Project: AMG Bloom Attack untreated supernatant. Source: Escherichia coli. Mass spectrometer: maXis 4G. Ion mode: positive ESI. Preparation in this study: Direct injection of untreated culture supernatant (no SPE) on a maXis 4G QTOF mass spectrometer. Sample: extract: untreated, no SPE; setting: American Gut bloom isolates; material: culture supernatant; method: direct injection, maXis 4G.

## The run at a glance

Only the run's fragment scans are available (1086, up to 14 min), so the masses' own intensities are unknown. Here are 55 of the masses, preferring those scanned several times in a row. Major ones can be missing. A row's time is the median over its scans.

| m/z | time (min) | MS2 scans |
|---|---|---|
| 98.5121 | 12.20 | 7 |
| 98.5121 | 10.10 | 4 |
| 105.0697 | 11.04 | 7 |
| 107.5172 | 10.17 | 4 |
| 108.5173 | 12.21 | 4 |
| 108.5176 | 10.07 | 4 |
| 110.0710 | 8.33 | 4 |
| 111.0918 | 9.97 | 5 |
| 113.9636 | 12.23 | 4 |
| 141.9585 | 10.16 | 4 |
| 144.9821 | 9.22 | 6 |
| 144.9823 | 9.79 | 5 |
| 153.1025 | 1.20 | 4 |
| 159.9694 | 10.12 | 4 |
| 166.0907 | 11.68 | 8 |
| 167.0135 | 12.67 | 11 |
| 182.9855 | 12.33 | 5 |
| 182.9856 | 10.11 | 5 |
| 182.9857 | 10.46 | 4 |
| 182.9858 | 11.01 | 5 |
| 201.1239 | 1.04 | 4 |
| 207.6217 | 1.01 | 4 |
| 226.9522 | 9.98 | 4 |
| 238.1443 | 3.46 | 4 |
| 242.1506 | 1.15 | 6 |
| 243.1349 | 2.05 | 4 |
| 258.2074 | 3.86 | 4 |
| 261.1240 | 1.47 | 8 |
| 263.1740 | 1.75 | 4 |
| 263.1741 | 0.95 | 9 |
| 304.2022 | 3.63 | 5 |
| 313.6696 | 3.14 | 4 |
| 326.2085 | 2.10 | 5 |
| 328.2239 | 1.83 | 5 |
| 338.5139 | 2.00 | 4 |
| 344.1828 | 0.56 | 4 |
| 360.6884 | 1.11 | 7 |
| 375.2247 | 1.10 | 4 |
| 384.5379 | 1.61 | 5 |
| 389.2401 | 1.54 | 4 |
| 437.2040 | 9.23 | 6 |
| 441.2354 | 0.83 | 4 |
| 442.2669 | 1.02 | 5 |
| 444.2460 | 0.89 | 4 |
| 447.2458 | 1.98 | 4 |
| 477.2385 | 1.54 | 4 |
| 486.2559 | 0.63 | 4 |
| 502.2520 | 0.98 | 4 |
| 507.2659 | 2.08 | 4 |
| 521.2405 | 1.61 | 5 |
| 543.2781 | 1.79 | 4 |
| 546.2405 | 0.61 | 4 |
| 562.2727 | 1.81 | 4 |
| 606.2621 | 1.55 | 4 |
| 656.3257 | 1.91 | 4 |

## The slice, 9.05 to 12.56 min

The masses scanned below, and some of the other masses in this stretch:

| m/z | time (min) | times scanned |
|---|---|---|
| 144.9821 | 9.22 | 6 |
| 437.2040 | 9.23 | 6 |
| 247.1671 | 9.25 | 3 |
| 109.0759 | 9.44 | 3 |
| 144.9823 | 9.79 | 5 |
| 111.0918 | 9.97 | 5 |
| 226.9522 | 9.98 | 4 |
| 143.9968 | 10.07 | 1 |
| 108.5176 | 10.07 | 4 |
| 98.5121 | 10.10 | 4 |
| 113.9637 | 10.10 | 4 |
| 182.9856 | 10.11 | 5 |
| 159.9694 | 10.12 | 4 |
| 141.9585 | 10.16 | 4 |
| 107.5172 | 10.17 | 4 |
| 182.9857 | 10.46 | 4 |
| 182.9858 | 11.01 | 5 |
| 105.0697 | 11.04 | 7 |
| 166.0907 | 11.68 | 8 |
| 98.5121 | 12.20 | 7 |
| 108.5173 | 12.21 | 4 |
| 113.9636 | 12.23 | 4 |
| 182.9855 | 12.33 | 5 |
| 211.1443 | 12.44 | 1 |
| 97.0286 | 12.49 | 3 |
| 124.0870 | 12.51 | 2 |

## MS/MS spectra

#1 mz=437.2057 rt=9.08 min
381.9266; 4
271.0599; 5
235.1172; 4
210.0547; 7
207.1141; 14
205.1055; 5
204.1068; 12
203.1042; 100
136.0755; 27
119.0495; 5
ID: Ion C20H29N4O7+, likely [M+H]+ of C20H28N4O7; structure open. Confidence 0.87.
Candidates for C20H28N4O7 [M+H]+, with the chance of each: 0.21 CC(N)C(=O)NC(Cc1ccc(O)cc1)C(=O)N1CCCC1C(=O)NC(CO)C(=O)O (in silico); 0.79 none of these
Fragment ions: 119.0495 C8H7O+; 136.0755 C8H10NO+; 203.1042 C11H13N3O+•; 207.1141 C11H15N2O2+; 210.0547 C13H8NO2+; 235.1172 C10H19O6+

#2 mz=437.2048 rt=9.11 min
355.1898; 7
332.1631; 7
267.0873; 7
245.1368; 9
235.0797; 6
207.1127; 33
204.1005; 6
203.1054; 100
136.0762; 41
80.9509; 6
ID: Ion C20H29N4O7+, likely [M+H]+ of C20H28N4O7; structure open. Confidence 0.86.
Candidates for C20H28N4O7 [M+H]+, with the chance of each: 0.21 CC(N)C(=O)NC(Cc1ccc(O)cc1)C(=O)N1CCCC1C(=O)NC(CO)C(=O)O (in silico); 0.79 none of these
Fragment ions: 136.0762 C8H10NO+; 203.1054 C11H13N3O+•; 207.1127 C11H15N2O2+; 267.0873 C13H15O6+

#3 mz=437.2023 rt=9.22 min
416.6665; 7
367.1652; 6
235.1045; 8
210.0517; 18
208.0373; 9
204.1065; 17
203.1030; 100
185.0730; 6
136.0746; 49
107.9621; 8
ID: Ion C20H29N4O7+, likely [M+H]+ of C20H28N4O7; structure open. A better scan would help confirm this. Confidence 0.88.
Candidates for C20H28N4O7 [M+H]+, with the chance of each: 0.17 CC(N)C(=O)NC(Cc1ccc(O)cc1)C(=O)N1CCCC1C(=O)NC(CO)C(=O)O (in silico); 0.83 none of these
Fragment ions: 136.0746 C6H8N4+•; 203.1030 C8H15N2O4+; 210.0517 C8H8N3O4+; 235.1045 C7H15N4O5+

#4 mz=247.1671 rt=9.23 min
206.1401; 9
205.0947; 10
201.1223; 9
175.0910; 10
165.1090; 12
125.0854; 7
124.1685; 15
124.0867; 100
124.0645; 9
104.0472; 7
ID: Tentative composition C12H19N6+. A better scan would help confirm this. Confidence 0.90.
Fragment ions: 124.0867 C6H10N3+; 206.1401 C10H16N5+

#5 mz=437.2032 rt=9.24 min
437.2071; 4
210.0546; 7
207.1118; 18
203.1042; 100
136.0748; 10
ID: Ion C20H29N4O7+, likely [M+H]+ of C20H28N4O7; structure open. Confidence 0.90.
Candidates for C20H28N4O7 [M+H]+, with the chance of each: 0.21 CC(N)C(=O)NC(Cc1ccc(O)cc1)C(=O)N1CCCC1C(=O)NC(CO)C(=O)O (in silico); 0.79 none of these
Fragment ions: 203.1042 C11H13N3O+•; 207.1118 C11H15N2O2+; 210.0546 C13H8NO2+; 437.2071 C20H29N4O7+ precursor

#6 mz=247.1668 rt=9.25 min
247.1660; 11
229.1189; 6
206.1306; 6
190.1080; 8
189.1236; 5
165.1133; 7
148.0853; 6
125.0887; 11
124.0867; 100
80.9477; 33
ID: Composition C12H19N6+; not identified further. A better scan would help confirm this. Confidence 0.90.
Fragment ions: 124.0867 C6H10N3+; 165.1133 C8H13N4+; 190.1080 C9H12N5+; 247.1660 C12H19N6+ precursor

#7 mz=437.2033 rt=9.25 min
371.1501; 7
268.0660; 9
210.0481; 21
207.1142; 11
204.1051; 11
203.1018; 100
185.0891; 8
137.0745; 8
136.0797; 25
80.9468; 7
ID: Ion C20H29N4O7+, likely [M+H]+ of C20H28N4O7; structure open. A better scan would help confirm this. Confidence 0.88.
Candidates for C20H28N4O7 [M+H]+, with the chance of each: 0.17 CC(N)C(=O)NC(Cc1ccc(O)cc1)C(=O)N1CCCC1C(=O)NC(CO)C(=O)O (in silico); 0.83 none of these
Fragment ions: 203.1018 C8H15N2O4+; 207.1142 C11H15N2O2+

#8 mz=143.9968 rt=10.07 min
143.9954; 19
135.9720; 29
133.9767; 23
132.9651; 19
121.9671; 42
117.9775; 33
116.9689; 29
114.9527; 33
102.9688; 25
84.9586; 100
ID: Reads as inorganic or metal-containing ion. A better scan would help confirm this. Confidence 0.78.

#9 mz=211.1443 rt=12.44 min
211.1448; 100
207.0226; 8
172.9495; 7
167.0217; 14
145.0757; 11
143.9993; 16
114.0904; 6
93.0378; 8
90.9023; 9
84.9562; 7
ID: Composition C11H19N2O2+; not identified further. A better scan would help confirm this.

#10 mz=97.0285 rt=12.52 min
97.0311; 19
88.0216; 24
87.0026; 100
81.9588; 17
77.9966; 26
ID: Composition C5H5O2+; not identified further. A better scan would help confirm this.

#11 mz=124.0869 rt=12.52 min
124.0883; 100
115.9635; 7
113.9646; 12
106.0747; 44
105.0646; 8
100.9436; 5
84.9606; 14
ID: Tentative composition C6H10N3+.

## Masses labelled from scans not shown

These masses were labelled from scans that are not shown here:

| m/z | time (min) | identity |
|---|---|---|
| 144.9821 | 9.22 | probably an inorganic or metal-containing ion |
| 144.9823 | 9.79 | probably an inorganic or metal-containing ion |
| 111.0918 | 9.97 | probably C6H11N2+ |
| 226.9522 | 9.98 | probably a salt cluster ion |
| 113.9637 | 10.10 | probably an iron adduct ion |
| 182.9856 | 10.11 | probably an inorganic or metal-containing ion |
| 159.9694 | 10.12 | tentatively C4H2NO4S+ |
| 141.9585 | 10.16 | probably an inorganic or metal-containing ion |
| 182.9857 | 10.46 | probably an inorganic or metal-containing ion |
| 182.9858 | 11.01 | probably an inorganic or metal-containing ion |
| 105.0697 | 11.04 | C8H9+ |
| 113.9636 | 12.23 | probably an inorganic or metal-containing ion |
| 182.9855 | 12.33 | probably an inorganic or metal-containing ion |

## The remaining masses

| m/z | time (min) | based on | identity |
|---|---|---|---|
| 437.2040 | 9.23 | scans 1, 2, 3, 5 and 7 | probably C20H28N4O7 [M+H]+ |
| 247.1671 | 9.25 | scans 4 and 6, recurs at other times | tentatively C12H19N6+ (perhaps background, or a peak's tail) |
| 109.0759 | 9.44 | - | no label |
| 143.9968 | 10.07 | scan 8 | probably an inorganic or metal-containing ion |
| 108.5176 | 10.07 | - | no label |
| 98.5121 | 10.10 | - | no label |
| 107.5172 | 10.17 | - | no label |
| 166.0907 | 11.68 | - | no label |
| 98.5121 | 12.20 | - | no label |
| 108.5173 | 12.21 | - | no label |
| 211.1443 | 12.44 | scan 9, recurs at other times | probably C11H19N2O2+ (perhaps background, or a peak's tail) |
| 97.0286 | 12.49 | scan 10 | probably C5H5O2+ |
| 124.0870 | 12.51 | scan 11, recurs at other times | tentatively C6H10N3+ (perhaps background, or a peak's tail) |